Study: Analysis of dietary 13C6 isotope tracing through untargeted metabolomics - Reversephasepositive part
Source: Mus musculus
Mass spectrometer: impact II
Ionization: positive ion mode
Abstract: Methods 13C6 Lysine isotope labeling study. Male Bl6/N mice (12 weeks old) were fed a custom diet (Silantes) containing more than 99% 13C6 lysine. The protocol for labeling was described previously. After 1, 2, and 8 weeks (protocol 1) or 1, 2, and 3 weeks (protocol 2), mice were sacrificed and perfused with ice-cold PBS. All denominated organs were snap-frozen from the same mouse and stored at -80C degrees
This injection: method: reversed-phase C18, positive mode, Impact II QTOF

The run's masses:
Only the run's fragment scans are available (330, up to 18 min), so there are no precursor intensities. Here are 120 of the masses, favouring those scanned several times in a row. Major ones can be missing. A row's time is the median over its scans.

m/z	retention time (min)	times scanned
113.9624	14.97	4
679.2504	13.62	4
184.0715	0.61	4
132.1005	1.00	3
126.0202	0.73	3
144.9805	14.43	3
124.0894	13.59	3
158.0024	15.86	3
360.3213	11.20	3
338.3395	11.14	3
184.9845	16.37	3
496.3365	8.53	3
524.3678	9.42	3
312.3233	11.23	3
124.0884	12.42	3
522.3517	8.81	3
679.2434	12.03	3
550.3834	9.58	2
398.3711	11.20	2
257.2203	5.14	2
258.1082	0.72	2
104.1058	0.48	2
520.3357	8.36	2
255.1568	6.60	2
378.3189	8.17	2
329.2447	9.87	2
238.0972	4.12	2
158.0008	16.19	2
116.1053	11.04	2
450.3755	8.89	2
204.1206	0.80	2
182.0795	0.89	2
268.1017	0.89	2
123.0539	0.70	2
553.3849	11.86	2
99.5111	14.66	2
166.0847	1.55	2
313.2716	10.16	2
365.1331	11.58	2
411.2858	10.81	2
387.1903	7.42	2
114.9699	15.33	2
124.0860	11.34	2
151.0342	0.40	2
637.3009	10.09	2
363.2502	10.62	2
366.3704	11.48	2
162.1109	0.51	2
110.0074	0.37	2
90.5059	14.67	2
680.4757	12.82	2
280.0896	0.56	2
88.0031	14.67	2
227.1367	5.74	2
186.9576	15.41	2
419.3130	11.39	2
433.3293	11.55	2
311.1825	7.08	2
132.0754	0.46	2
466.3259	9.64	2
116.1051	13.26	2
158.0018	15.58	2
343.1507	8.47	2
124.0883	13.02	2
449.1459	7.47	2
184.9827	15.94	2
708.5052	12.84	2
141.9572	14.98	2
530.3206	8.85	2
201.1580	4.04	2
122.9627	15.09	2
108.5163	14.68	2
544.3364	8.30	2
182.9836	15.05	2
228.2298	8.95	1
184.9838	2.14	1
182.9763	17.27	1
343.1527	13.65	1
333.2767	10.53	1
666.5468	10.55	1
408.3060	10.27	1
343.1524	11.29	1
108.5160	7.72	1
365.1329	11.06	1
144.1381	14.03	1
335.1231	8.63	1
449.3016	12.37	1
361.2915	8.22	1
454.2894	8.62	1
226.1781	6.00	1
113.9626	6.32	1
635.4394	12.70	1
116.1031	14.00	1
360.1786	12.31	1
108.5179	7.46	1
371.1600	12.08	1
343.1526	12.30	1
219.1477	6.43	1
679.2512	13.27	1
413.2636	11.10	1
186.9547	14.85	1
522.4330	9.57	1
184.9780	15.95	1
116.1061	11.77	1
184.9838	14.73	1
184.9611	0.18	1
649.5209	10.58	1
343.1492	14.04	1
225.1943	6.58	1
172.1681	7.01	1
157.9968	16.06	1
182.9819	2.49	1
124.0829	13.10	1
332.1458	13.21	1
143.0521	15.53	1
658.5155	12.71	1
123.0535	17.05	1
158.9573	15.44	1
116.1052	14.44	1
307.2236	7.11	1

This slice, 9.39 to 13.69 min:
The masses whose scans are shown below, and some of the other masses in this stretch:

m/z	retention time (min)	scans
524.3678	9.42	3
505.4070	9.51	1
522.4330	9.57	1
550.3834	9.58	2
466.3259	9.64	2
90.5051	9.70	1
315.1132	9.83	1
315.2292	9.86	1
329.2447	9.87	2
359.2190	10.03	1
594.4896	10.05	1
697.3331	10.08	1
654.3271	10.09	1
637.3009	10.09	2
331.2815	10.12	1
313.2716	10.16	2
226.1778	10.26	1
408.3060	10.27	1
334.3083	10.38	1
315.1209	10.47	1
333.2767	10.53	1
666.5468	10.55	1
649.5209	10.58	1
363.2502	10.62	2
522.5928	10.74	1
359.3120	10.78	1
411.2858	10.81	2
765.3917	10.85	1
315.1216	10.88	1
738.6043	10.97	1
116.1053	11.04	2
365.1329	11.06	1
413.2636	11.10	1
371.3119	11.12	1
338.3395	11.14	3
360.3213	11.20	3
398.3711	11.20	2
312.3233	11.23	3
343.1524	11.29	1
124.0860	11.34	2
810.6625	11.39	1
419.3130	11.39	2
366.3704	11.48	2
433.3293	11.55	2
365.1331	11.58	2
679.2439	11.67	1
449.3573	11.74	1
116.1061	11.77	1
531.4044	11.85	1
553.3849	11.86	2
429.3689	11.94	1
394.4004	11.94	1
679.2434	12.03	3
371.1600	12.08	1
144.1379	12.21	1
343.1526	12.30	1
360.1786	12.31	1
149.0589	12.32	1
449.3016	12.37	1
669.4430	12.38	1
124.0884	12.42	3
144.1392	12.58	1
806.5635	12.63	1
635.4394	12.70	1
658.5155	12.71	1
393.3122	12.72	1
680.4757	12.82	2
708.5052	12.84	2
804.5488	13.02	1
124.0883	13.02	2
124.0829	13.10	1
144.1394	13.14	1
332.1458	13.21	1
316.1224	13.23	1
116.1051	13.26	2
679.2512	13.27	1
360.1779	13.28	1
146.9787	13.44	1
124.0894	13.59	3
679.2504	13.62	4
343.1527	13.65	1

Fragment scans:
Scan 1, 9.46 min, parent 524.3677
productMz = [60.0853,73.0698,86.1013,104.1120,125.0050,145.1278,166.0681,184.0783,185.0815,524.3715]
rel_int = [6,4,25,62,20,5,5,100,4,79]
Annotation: Ion formula C26H55NO7P+; adduct and structure open. This scan alone may not settle the call. Some main peaks are unassigned, so the spectrum may be mixed.

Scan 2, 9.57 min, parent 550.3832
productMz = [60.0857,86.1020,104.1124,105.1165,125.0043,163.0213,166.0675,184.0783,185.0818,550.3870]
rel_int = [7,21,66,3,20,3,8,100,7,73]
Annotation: Ion formula C28H57NO7P+; adduct and structure open. Some main peaks are unassigned, so the spectrum may be mixed.

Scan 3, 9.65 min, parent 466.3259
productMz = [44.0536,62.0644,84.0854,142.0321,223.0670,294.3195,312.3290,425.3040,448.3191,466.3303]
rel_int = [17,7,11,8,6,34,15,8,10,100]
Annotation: Ion formula C23H49NO6P+; adduct and structure open. This scan alone may not settle the call.

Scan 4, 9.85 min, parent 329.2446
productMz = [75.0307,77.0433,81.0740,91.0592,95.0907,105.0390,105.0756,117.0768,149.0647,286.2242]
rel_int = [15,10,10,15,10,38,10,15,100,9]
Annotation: Tentative composition C22H33O2+. This scan alone may not settle the call. Some main peaks are unassigned, so the spectrum may be mixed.

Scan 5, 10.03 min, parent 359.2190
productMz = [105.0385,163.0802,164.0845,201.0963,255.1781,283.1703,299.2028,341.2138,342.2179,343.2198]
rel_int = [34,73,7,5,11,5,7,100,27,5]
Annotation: Tentative composition C22H31O4+.

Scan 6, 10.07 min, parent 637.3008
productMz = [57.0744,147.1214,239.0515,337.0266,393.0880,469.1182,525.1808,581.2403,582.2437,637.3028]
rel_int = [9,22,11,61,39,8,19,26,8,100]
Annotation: Tentative composition C33H51O8P2+. Another ion of the same compound would help confirm this.

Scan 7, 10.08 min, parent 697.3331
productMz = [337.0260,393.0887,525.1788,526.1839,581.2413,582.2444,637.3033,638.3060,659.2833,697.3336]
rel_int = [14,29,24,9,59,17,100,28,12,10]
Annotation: Formula only (level 4): C36H41FN10O4, [M+H]+.
Peaks:
697.3336: precursor
637.3033: C35H38FN8O3+
581.2413: C31H30FN8O3+
525.1788: C27H22FN8O3+

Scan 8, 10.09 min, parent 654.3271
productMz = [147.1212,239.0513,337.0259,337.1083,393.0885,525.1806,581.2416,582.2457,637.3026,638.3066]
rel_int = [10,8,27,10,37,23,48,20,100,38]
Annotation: Tentative composition C33H54NO8P2+. This scan alone may not settle the call. (p = 0.76).
Peaks:
637.3026: C33H51O8P2+
581.2416: C29H43O8P2+
525.1806: C25H35O8P2+
393.0885: C18H21NO5P2+•
337.0259: C18H10O5P+

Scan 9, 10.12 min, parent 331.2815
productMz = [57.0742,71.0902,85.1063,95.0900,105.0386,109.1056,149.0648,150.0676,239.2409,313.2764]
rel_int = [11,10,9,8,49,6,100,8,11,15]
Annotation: Ion formula C19H39O4+; adduct and structure open. This scan alone may not settle the call. Some main peaks are unassigned, so the spectrum may be mixed.

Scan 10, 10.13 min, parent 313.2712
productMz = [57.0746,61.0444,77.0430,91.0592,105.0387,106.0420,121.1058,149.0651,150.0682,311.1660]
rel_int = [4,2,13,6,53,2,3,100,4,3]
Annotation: Ion formula C19H37O3+; adduct and structure open. Another ion of the same compound would help confirm this. Some main peaks are unassigned, so the spectrum may be mixed.

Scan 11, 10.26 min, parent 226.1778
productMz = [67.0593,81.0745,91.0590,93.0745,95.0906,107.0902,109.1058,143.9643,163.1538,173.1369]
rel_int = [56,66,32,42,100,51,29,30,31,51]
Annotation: Tentative composition C13H24NO2+. Some main peaks are unassigned, so the spectrum may be mixed.

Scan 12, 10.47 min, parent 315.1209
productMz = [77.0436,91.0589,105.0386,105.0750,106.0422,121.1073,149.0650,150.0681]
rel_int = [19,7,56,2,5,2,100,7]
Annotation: Tentative composition C18H19O5+. This scan alone may not settle the call. Some main peaks are unassigned, so the spectrum may be mixed.

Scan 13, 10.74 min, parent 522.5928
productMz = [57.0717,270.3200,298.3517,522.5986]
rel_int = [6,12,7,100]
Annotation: Ion formula C36H76N+; adduct and structure open.

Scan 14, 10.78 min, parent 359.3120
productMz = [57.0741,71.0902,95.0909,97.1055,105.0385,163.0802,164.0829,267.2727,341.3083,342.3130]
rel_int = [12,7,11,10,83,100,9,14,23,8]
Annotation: Ion formula C21H43O4+; adduct and structure open. This scan alone may not settle the call. Some main peaks are unassigned, so the spectrum may be mixed.

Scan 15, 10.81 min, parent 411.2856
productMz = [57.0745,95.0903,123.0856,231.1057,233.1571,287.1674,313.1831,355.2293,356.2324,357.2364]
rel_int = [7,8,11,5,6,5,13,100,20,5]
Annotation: Tentative composition C27H39O3+. This scan alone may not settle the call.

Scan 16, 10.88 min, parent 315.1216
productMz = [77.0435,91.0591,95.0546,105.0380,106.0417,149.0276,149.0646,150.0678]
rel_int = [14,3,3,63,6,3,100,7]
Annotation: Tentative composition C18H19O5+. This scan alone may not settle the call. Some main peaks are unassigned, so the spectrum may be mixed.

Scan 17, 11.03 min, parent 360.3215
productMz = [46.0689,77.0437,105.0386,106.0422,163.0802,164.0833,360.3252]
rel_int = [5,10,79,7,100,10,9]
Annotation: Ion formula C22H43NNaO+; adduct and structure open. Another ion of the same compound would help confirm this. Some main peaks are unassigned, so the spectrum may be mixed.

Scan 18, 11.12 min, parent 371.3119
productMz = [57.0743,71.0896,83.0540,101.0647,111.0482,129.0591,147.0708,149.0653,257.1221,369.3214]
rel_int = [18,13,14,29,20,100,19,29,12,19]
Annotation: Tentative composition C22H43O4+. This scan alone may not settle the call. Some main peaks are unassigned, so the spectrum may be mixed.

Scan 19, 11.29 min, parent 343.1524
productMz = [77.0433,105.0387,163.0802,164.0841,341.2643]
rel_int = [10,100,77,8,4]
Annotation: Tentative composition C20H23O5+. Some main peaks are unassigned, so the spectrum may be mixed.

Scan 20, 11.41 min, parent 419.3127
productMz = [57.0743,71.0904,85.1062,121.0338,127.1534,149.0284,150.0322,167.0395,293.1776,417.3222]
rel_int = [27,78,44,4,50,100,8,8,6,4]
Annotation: Ion formula C26H43O4+; adduct and structure open. This scan alone may not settle the call. Some main peaks are unassigned, so the spectrum may be mixed.

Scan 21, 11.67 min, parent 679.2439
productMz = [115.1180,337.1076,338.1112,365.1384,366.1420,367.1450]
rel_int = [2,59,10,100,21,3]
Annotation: Candidate ion formulas, none certain: C35H39N2O12+ 0.09. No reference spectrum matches.

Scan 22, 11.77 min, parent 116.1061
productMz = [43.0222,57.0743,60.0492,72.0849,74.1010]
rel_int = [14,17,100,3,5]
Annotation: Ion formula C6H14NO+; adduct and structure open. This scan alone may not settle the call. Some main peaks are unassigned, so the spectrum may be mixed.

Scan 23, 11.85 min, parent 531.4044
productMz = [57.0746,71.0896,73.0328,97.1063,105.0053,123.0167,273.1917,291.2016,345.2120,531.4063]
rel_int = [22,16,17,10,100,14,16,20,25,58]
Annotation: Ion formula C30H59O5S+; adduct and structure open. This scan alone may not settle the call. Some main peaks are unassigned, so the spectrum may be mixed.

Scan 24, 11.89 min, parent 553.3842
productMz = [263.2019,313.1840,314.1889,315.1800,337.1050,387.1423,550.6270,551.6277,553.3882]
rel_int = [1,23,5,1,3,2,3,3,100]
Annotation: Tentative composition C30H58NaO5S+.

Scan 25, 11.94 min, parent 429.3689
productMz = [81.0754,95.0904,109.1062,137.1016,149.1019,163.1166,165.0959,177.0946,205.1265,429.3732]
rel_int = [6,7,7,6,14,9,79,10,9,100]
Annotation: Tentative composition C29H49O2+. Some main peaks are unassigned, so the spectrum may be mixed.

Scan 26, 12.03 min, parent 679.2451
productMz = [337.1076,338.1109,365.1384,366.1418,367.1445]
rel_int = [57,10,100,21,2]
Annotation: Candidate ion formulas, none certain: C35H39N2O12+ 0.20. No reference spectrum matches.

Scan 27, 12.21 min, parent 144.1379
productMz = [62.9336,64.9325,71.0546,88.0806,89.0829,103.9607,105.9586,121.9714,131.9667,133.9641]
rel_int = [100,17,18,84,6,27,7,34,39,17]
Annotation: Tentative composition C8H18NO+. This scan alone may not settle the call. Some main peaks are unassigned, so the spectrum may be mixed.

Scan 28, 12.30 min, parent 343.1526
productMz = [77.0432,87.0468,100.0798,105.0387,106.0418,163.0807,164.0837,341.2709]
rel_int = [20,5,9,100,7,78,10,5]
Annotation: Ion formula C20H23O5+; adduct and structure open. This scan alone may not settle the call. Some main peaks are unassigned, so the spectrum may be mixed.

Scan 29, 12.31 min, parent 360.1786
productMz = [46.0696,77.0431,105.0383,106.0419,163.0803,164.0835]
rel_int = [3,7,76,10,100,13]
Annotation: Tentative composition C20H26NO5+. Another ion of the same compound would help confirm this. Some main peaks are unassigned, so the spectrum may be mixed.

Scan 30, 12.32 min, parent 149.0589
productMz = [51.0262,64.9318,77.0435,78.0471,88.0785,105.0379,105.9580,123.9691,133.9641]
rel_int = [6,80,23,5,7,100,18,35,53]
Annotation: C9H9O2+; most likely C9H8O2 as [M+H]+. No structure assigned. Some main peaks are unassigned, so the spectrum may be mixed.

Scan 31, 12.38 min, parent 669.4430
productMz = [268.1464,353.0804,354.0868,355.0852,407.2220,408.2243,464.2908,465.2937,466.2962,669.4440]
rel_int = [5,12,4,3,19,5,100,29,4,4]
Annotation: Candidate ion formulas, none certain: C39H61N2O7+ 0.18. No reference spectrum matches.

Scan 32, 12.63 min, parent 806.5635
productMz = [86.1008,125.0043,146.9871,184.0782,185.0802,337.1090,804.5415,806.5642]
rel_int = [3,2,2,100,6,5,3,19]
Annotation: Ion formula C46H81NO8P+; adduct and structure open. Another ion of the same compound would help confirm this. Some main peaks are unassigned, so the spectrum may be mixed.

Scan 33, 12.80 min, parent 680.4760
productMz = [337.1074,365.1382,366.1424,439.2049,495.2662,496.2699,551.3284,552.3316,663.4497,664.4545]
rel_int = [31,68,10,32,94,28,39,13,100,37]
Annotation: Likely Tris(2,4-di-tert-butylphenyl)phosphate, CC(C)(C)c1ccc(OP(=O)(Oc2ccc(C(C)(C)C)cc2C(C)(C)C)Oc2ccc(C(C)(C)C)cc2C(C)(C)C)c(C(C)(C)C)c1 (C42H63O4P, [M+NH4]+). (p = 0.78).
Chance of each structure for C42H63O4P [M+NH4]+:
Tris(2,4-di-tert-butylphenyl)phosphate, CC(C)(C)c1ccc(OP(=O)(Oc2ccc(C(C)(C)C)cc2C(C)(C)C)Oc2ccc(C(C)(C)C)cc2C(C)(C)C)c(C(C)(C)C)c1: 0.78
something else: 0.22
Peaks:
663.4497: C42H64O4P+
551.3284: C34H48O4P+
495.2662: C30H40O4P+

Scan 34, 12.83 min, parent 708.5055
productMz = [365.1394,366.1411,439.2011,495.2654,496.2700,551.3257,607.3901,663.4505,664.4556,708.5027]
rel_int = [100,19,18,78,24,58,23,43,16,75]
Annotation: Mass differences fit C2H7N to 663.4505. Candidate ion formulas, none certain: C46H66N3O3+ 0.12. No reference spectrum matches.

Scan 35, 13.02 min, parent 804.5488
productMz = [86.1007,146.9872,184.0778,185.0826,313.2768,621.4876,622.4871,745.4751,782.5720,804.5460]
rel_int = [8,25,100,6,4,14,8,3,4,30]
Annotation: Tentative composition C44H80NNaO8P+. This scan alone may not settle the call.

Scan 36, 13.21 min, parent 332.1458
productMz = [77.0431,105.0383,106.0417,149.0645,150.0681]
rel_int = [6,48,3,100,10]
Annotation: Ion formula C18H22NO5+; adduct and structure open. This scan alone may not settle the call. Some main peaks are unassigned, so the spectrum may be mixed.

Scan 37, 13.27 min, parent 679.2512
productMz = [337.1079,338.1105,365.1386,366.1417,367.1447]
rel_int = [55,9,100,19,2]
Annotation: Candidate ion formulas, none certain: C28H43N2O17+ 0.16. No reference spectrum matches.

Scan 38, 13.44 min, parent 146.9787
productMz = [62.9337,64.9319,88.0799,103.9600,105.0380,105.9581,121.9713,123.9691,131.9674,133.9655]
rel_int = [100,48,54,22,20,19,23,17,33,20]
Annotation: Reads as inorganic or metal-containing ion. (p = 0.65)

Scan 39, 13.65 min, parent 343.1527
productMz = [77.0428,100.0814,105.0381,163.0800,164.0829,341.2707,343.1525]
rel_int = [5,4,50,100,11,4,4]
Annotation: Ion formula C20H23O5+; adduct and structure open. This scan alone may not settle the call. Some main peaks are unassigned, so the spectrum may be mixed.

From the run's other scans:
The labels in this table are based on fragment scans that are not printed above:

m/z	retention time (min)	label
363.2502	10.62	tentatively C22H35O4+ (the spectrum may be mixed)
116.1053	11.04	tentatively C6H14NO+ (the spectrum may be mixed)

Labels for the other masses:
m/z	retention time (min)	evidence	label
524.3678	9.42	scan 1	probably C26H55NO7P+ (the spectrum may be mixed)
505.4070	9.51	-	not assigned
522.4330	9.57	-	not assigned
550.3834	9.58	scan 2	probably C28H57NO7P+ (the spectrum may be mixed)
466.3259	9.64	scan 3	probably C23H49NO6P+
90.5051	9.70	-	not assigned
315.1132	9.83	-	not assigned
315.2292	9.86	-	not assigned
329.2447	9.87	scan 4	tentatively C22H33O2+ (the spectrum may be mixed)
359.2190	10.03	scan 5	tentatively C22H31O4+
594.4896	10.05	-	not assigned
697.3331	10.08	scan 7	probably C36H41FN10O4 [M+H]+
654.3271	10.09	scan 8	tentatively C33H54NO8P2+
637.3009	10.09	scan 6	tentatively C33H51O8P2+
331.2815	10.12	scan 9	probably C19H39O4+ (the spectrum may be mixed)
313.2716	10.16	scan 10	probably C19H37O3+ (the spectrum may be mixed)
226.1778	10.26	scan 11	tentatively C13H24NO2+ (the spectrum may be mixed)
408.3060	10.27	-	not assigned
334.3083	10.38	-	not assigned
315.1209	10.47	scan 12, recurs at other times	tentatively C18H19O5+ (the spectrum may be mixed) (perhaps background, or a peak's tail)
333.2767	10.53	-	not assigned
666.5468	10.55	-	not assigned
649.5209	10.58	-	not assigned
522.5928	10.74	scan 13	probably C36H76N+
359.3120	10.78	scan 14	probably C21H43O4+ (the spectrum may be mixed)
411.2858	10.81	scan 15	tentatively C27H39O3+
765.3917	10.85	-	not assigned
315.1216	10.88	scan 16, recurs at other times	tentatively C18H19O5+ (the spectrum may be mixed) (perhaps background, or a peak's tail)
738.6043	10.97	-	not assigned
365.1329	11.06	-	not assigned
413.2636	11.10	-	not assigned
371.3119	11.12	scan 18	tentatively C22H43O4+ (the spectrum may be mixed)
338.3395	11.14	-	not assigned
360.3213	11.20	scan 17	probably C22H43NNaO+ (the spectrum may be mixed)
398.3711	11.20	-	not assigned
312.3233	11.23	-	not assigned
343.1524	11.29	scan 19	tentatively C20H23O5+ (the spectrum may be mixed)
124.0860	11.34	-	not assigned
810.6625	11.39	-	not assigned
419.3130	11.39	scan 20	probably C26H43O4+ (the spectrum may be mixed)
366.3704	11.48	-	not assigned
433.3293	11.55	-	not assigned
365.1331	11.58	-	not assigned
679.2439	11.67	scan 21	not assigned
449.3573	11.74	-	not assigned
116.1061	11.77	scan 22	probably C6H14NO+ (the spectrum may be mixed)
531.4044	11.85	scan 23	probably C30H59O5S+ (the spectrum may be mixed)
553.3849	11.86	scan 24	tentatively C30H58NaO5S+
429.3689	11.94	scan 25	tentatively C29H49O2+ (the spectrum may be mixed)
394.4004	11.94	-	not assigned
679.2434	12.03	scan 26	not assigned
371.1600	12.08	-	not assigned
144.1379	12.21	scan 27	tentatively C8H18NO+ (the spectrum may be mixed)
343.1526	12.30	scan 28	probably C20H23O5+ (the spectrum may be mixed)
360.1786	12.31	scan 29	tentatively C20H26NO5+ (the spectrum may be mixed)
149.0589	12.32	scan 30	probably C9H8O2 [M+H]+ (the spectrum may be mixed)
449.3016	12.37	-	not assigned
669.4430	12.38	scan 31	not assigned
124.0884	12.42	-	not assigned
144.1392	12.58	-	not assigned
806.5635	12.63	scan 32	probably C46H81NO8P+ (the spectrum may be mixed)
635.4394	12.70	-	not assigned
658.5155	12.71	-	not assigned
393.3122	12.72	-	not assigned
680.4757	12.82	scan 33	likely Tris(2,4-di-tert-butylphenyl)phosphate, C42H63O4P [M+NH4]+, usually a lab contaminant
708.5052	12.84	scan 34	not assigned
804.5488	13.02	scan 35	tentatively C44H80NNaO8P+
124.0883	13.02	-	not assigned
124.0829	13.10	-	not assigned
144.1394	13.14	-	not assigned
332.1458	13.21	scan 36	probably C18H22NO5+ (the spectrum may be mixed)
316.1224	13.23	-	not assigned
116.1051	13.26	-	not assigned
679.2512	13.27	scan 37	not assigned
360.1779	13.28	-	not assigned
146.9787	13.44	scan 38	probably an inorganic or metal-containing ion
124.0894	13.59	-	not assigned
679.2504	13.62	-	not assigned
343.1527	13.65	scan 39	probably C20H23O5+ (the spectrum may be mixed)